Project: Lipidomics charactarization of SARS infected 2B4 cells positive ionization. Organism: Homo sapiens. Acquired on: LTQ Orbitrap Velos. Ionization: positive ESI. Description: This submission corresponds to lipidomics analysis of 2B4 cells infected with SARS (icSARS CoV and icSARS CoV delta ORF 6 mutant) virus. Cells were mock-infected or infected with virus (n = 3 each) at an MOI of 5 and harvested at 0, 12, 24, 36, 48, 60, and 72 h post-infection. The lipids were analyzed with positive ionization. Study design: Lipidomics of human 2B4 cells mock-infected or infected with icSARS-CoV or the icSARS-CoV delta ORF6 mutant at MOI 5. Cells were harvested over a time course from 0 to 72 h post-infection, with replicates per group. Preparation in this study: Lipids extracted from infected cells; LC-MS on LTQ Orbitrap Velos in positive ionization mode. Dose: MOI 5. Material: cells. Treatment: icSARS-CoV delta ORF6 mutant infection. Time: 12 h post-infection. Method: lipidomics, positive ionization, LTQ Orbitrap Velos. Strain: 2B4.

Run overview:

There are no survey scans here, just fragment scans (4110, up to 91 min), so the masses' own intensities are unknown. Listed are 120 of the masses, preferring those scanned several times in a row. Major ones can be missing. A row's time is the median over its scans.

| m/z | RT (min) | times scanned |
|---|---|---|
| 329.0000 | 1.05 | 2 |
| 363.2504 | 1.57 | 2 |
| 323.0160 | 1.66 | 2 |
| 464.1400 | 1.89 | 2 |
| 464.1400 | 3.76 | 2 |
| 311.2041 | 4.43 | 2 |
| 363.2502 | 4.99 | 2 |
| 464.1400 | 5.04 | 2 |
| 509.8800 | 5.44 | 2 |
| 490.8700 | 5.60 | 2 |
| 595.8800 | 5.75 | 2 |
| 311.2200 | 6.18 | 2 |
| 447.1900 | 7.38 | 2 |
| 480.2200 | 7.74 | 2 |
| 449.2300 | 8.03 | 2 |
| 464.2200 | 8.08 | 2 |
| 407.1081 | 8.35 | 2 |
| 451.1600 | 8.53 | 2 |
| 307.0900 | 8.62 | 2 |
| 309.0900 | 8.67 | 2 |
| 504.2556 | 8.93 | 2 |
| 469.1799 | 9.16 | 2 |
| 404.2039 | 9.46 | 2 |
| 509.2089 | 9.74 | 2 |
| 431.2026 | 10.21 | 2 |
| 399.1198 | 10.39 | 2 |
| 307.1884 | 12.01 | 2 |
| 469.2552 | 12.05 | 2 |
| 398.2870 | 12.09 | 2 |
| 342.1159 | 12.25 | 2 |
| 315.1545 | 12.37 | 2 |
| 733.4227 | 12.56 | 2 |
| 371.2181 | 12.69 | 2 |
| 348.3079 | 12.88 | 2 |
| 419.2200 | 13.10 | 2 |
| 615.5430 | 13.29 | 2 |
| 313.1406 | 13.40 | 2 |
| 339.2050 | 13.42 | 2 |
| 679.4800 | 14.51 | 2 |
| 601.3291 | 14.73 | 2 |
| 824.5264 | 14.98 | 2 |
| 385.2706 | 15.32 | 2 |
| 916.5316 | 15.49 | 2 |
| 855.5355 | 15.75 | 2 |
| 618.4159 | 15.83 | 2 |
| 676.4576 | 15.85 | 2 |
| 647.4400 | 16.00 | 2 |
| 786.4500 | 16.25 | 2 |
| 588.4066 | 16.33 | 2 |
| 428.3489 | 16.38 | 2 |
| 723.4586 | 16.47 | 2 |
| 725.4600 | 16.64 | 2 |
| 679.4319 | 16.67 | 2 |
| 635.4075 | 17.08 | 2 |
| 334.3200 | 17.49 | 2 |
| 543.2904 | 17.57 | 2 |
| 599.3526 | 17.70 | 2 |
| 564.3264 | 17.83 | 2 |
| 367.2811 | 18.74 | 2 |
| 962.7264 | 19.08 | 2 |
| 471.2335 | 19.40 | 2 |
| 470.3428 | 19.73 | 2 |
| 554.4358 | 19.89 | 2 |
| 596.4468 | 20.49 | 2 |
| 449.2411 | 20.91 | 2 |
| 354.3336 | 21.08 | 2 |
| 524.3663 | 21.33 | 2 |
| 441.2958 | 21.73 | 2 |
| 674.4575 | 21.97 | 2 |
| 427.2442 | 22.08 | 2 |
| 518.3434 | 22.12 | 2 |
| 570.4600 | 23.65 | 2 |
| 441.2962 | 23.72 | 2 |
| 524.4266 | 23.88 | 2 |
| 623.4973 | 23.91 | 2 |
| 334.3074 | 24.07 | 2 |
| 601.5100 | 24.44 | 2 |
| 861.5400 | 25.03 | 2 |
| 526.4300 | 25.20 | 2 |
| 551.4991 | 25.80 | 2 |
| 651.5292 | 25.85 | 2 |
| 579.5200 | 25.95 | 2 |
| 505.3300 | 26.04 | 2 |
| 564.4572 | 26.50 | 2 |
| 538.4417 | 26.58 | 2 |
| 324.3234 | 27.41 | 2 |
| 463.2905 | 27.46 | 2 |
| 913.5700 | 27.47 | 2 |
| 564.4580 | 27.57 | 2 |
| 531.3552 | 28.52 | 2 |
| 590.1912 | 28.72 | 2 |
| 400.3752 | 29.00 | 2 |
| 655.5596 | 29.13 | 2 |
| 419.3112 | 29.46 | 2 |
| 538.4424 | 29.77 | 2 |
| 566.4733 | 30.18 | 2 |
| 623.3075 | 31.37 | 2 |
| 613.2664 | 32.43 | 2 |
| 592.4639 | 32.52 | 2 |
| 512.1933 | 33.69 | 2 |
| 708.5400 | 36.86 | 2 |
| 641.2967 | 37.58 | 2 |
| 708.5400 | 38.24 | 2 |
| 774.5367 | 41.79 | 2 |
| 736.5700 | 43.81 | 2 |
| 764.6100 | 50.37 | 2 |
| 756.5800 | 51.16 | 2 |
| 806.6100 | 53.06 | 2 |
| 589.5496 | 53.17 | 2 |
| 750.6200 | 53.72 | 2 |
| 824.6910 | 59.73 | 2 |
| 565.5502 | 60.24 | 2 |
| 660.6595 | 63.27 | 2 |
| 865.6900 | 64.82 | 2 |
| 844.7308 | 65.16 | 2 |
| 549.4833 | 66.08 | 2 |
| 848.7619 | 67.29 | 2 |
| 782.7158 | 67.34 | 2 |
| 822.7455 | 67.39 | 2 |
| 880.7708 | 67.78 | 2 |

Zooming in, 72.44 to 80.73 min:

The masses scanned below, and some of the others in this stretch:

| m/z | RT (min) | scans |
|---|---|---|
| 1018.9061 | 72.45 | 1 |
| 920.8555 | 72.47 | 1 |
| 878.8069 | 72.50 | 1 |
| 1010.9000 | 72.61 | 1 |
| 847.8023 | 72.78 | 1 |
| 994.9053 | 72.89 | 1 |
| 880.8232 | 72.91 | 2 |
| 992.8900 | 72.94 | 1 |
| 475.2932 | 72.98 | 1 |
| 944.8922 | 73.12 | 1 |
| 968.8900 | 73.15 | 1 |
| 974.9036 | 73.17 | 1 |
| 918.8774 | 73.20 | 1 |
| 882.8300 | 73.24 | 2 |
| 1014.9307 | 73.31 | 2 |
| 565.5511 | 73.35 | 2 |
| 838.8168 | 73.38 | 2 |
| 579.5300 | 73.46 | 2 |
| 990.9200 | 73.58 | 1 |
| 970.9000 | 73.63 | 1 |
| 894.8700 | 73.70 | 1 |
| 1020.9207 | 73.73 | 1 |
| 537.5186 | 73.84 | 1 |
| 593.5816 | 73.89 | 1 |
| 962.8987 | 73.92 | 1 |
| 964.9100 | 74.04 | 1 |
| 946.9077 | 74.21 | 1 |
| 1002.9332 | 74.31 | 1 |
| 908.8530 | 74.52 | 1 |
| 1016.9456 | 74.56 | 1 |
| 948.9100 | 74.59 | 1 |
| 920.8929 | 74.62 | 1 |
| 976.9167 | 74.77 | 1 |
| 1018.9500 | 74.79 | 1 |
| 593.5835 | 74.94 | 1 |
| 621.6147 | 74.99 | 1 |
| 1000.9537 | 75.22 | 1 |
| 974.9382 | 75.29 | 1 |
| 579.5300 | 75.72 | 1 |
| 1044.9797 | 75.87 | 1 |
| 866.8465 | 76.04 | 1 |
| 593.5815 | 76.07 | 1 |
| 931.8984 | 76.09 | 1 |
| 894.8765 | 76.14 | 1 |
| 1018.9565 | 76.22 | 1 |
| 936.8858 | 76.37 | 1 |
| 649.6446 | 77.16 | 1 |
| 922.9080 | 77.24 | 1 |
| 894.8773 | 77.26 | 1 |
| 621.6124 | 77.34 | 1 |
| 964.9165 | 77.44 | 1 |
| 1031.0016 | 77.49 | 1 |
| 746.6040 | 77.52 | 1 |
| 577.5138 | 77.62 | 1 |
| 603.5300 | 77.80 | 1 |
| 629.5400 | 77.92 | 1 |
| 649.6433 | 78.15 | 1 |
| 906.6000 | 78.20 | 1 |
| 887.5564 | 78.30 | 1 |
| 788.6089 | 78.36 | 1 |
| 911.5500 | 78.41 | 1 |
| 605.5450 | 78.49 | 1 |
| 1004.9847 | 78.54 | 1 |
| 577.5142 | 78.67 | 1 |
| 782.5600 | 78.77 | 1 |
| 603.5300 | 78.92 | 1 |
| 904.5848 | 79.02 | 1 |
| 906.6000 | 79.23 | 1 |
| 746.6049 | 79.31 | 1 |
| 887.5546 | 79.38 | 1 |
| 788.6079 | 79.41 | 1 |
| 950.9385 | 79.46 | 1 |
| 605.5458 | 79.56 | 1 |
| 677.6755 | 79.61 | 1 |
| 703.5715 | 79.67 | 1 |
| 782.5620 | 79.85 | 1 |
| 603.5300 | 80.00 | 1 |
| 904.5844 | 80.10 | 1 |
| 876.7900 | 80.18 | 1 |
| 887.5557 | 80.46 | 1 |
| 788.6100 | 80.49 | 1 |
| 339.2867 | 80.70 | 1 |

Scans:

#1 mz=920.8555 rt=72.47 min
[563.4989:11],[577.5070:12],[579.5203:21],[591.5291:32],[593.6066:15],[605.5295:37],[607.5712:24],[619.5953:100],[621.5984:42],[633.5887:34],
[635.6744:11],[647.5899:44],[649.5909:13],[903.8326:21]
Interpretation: Ion formula C58H114NO6+; adduct and structure open. Class: Glycerolipids.
Peak formulas, by exact mass: 903.8326: C58H111O6+ (loss of NH3) | 647.5899: C42H79O4+ | 619.5953: C41H79O3+ | 591.5291: C38H71O4+ | 563.4989: C36H67O4+

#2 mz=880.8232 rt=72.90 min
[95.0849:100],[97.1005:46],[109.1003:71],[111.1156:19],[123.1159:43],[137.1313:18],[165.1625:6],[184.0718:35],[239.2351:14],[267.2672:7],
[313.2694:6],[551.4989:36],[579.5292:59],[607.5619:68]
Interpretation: Level 3: TG 52:0 | C55H106O6 | [M+NH4]+.
Peak formulas, by exact mass: 607.5619: C39H75O4+ | 579.5292: C37H71O4+ | 551.4989: C35H67O4+ | 267.2672: C18H35O+ | 239.2351: C16H31O+ | 165.1625: C12H21+ | 137.1313: C10H17+ | 123.1159: C9H15+ | 111.1156: C8H15+ | 109.1003: C8H13+ | 97.1005: C7H13+ | 95.0849: C7H11+

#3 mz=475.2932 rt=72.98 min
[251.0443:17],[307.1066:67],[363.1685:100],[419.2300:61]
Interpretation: Likely formula C28H43O4P ([M+H]+, ion C28H44O4P+). Class: Organic phosphoric acids and derivatives.
Candidates for C28H43O4P [M+H]+, with the chance of each: bis(2,4-ditert-butylphenyl) hydrogen phosphate, CC(C)(C)c1ccc(OP(=O)(O)Oc2ccc(C(C)(C)C)cc2C(C)(C)C)c(C(C)(C)C)c1, p=0.36 | none of these, p=0.64
Peak formulas, by exact mass: 419.2300: C24H36O4P+ (loss of C4H8) | 363.1685: C20H28O4P+ | 307.1066: C16H20O4P+ | 251.0443: C12H12O4P+

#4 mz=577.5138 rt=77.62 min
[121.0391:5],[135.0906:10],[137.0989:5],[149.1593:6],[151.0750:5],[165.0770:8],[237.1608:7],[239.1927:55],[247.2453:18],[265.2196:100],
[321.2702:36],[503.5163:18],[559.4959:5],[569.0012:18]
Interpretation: Ion formula probably C37H69O4+. This scan alone may not settle the call.

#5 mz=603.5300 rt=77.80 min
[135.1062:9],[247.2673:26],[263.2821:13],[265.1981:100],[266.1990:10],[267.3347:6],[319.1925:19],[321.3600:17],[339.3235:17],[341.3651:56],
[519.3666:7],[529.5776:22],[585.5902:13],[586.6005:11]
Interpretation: Ion formula probably C39H71O4+.

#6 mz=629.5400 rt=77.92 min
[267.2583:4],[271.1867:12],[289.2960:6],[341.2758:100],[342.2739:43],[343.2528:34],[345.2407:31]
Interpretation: Ion formula probably C41H71O4+. The selected precursor is its M+2 isotope peak.

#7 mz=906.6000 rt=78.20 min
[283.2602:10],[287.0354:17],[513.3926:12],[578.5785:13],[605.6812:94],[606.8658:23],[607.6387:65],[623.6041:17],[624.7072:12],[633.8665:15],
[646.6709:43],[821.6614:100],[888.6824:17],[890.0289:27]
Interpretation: Ion formula probably C47H89NO13P+. Another ion of the same compound would help confirm this.

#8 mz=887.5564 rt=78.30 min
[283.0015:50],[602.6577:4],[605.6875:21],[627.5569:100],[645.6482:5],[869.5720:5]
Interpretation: Likely the lipid PI 38:4 (C47H83O13P, [M+H]+). This scan alone may not settle the call.

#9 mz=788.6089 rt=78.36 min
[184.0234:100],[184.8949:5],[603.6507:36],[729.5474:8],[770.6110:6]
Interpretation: Likely formula C44H86NO8P ([M+H]+, ion C44H87NO8P+). Class: Glycerophospholipids.
Peak formulas, by exact mass: 184.0234: C7H6NO5+

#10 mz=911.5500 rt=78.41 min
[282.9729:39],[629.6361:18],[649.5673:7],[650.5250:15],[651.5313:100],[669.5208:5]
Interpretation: A weak lead: PI 38:3, C47H85O13P, [M+Na]+. This scan alone may not settle the call.
Peak formulas, by exact mass: 651.5313: C43H71O4+ | 649.5673: C39H78NaO5+

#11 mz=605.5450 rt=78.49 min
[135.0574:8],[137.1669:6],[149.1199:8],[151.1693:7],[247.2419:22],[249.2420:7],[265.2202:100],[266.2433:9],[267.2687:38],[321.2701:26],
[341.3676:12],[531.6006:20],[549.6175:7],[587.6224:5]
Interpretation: Ion formula probably C39H73O4+.

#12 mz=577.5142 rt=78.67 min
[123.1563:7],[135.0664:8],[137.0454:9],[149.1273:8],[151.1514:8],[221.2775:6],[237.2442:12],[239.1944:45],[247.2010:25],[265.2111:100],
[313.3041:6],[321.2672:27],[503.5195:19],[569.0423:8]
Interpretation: Ion formula probably C37H69O4+.

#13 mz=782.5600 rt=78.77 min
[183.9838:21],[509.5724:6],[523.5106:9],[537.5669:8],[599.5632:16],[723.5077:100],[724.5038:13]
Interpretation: Ion formula probably C44H81NO8P+. This scan alone may not settle the call. Some main peaks are unassigned, so the spectrum may be mixed.

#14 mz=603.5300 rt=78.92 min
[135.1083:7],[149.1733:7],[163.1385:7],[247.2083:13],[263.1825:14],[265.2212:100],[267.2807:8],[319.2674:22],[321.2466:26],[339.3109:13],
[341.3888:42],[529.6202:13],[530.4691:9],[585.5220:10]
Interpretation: Ion formula probably C39H71O4+. This scan alone may not settle the call.

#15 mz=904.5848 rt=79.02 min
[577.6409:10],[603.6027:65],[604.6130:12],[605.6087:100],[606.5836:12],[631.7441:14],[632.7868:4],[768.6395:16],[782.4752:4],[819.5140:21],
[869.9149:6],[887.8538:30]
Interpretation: A weak lead: PI 38:4, C47H83O13P, [M+NH4]+. This scan alone may not settle the call.
Peak formulas, by exact mass: 819.5140: C46H76O10P+ | 782.4752: C38H73NO13P+ | 603.6027: C41H79O2+

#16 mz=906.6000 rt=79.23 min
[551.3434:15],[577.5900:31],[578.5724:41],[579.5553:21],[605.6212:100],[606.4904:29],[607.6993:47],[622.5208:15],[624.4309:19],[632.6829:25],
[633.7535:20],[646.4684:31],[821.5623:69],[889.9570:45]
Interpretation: Ion formula probably C47H89NO13P+.

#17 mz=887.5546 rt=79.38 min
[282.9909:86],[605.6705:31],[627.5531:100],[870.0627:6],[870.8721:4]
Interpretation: Ion formula C45H85NaO13P+; adduct and structure open. This scan alone may not settle the call.

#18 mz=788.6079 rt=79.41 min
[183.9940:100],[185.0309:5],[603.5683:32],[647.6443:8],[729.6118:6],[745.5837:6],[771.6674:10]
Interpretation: Likely formula C44H86NO8P ([M+H]+, ion C44H87NO8P+). Class: Glycerophospholipids. This scan alone may not settle the call.
Peak formulas, by exact mass: 729.6118: C43H86O6P+ (loss of CHNO2) | 603.5683: C40H75O3+

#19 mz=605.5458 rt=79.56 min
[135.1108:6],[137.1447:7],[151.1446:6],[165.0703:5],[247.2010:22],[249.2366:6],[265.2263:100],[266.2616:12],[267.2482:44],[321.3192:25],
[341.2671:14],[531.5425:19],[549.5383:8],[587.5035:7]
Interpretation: Ion formula probably C39H73O4+. This scan alone may not settle the call.

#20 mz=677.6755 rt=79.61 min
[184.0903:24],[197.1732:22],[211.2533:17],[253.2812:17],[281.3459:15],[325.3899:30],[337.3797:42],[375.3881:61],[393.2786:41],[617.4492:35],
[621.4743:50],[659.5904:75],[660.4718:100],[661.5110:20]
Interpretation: No annotation.

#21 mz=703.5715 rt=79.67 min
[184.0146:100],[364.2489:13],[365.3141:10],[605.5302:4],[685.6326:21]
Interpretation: Candidate ion formulas, none certain: C46H75N2O3+, score 0.08.

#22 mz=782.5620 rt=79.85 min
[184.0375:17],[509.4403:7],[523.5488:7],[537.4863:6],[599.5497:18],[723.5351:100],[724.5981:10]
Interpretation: Ion formula probably C42H82NNaO8P+. This scan alone may not settle the call.

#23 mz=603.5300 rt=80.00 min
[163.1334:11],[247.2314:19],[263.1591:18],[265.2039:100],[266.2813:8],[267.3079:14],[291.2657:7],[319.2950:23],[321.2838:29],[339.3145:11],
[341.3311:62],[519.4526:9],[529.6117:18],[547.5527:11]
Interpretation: Ion formula probably C39H71O4+. Some main peaks are unassigned, so the spectrum may be mixed.

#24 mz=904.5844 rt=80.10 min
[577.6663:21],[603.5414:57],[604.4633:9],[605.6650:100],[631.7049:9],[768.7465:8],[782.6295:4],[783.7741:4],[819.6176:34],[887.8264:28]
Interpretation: Ion formula probably C47H87NO13P+.

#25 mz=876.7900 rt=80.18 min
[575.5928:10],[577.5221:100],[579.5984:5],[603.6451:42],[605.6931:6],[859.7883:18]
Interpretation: Ion formula probably C55H106NO6+. This scan alone may not settle the call.

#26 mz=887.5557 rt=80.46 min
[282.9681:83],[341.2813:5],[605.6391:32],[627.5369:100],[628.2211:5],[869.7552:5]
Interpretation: Ion formula probably C47H84O13P+. This scan alone may not settle the call.

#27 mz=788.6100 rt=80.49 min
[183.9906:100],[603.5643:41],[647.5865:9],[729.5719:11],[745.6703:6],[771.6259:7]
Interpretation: Ion formula probably C44H87NO8P+. Class: Glycerophospholipids.
Peak formulas, by exact mass: 729.5719: C42H82O7P+ (loss of C2H5NO) | 603.5643: C40H75O3+ | 183.9906: C7H5O4P+•

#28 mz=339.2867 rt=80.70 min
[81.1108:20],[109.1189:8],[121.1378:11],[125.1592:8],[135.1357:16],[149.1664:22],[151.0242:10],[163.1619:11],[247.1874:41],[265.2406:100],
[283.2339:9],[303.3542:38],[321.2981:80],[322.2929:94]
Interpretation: Ion formula C21H39O3+; adduct and structure open. This scan alone may not settle the call. Some main peaks are unassigned, so the spectrum may be mixed.

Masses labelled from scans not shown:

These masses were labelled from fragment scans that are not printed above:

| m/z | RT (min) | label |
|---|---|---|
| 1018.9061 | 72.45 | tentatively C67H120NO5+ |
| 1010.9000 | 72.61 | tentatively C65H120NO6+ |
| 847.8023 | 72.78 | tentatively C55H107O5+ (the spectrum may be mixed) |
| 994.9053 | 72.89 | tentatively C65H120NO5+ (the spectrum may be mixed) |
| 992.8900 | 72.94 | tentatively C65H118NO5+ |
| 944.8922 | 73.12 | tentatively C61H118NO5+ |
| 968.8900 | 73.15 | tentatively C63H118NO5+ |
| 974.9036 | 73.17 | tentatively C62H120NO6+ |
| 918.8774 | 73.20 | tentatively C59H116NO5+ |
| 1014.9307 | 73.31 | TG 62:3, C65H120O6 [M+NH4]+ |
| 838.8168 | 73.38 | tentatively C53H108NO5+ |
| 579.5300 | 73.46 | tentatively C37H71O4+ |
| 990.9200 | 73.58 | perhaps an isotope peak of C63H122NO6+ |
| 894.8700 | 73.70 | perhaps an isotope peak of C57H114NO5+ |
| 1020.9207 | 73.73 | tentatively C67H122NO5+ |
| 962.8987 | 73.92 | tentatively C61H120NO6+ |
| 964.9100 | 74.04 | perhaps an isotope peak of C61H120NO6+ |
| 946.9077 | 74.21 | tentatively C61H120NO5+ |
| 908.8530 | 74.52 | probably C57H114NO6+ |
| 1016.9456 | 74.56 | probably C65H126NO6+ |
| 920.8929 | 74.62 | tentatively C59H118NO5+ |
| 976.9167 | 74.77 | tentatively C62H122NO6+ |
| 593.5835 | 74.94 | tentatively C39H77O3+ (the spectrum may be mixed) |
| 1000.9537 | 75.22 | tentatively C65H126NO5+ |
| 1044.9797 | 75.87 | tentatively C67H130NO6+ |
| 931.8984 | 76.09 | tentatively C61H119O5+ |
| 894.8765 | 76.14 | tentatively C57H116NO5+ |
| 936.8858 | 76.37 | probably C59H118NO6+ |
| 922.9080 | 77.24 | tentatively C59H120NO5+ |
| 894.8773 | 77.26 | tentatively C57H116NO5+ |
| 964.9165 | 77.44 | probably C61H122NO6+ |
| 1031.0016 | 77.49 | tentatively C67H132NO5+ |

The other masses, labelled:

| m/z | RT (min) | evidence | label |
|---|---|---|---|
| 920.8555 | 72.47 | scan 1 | C58H114NO6+ |
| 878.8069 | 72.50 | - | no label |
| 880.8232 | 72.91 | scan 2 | TG 52:0, C55H106O6 [M+NH4]+ |
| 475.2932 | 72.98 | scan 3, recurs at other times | probably C28H43O4P [M+H]+ (perhaps background, or a peak's tail) |
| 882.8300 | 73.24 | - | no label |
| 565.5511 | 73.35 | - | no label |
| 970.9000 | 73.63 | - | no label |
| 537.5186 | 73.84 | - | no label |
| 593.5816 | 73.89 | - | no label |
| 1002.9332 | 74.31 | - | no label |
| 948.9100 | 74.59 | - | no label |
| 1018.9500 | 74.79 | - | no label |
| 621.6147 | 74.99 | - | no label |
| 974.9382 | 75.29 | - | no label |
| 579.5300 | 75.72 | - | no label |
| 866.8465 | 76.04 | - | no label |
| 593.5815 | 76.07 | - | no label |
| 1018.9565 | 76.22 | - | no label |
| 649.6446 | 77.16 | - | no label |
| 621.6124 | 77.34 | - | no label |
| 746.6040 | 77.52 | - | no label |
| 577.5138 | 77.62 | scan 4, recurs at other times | tentatively C37H69O4+ (perhaps background, or a peak's tail) |
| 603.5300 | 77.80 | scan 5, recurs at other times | tentatively C39H71O4+ (perhaps background, or a peak's tail) |
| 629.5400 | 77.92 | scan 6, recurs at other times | perhaps an isotope peak of C41H71O4+ (perhaps background, or a peak's tail) |
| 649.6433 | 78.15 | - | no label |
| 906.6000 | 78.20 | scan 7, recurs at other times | tentatively C47H89NO13P+ (perhaps background, or a peak's tail) |
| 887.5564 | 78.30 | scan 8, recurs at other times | likely PI 38:4, C47H83O13P [M+H]+ (perhaps background, or a peak's tail) |
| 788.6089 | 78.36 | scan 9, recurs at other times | probably C44H86NO8P [M+H]+ (perhaps background, or a peak's tail) |
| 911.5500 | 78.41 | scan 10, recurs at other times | tentatively PI 38:3, C47H85O13P [M+Na]+ (perhaps background, or a peak's tail) |
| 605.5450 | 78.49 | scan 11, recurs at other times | tentatively C39H73O4+ (perhaps background, or a peak's tail) |
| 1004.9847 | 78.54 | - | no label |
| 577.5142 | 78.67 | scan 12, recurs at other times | tentatively C37H69O4+ (perhaps background, or a peak's tail) |
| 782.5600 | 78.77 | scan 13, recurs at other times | tentatively C44H81NO8P+ (the spectrum may be mixed) (perhaps background, or a peak's tail) |
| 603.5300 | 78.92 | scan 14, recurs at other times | tentatively C39H71O4+ (perhaps background, or a peak's tail) |
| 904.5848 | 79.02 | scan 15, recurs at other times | tentatively PI 38:4, C47H83O13P [M+NH4]+ (perhaps background, or a peak's tail) |
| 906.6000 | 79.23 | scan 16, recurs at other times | tentatively C47H89NO13P+ (perhaps background, or a peak's tail) |
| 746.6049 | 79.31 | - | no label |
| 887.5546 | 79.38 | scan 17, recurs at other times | probably C45H85NaO13P+ (perhaps background, or a peak's tail) |
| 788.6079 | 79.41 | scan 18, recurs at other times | probably C44H86NO8P [M+H]+ (perhaps background, or a peak's tail) |
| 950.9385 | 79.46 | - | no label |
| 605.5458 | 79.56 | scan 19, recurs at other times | tentatively C39H73O4+ (perhaps background, or a peak's tail) |
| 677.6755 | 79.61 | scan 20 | no label |
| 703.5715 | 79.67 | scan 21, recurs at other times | no label (perhaps background, or a peak's tail) |
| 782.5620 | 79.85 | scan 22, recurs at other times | tentatively C42H82NNaO8P+ (perhaps background, or a peak's tail) |
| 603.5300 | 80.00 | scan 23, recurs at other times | tentatively C39H71O4+ (the spectrum may be mixed) (perhaps background, or a peak's tail) |
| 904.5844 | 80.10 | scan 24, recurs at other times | tentatively C47H87NO13P+ (perhaps background, or a peak's tail) |
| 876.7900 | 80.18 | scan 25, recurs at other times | tentatively C55H106NO6+ (perhaps background, or a peak's tail) |
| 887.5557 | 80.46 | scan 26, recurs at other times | tentatively C47H84O13P+ (perhaps background, or a peak's tail) |
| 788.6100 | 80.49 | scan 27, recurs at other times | tentatively C44H87NO8P+ (perhaps background, or a peak's tail) |
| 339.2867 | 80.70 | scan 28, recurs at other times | probably C21H39O3+ (the spectrum may be mixed) (perhaps background, or a peak's tail) |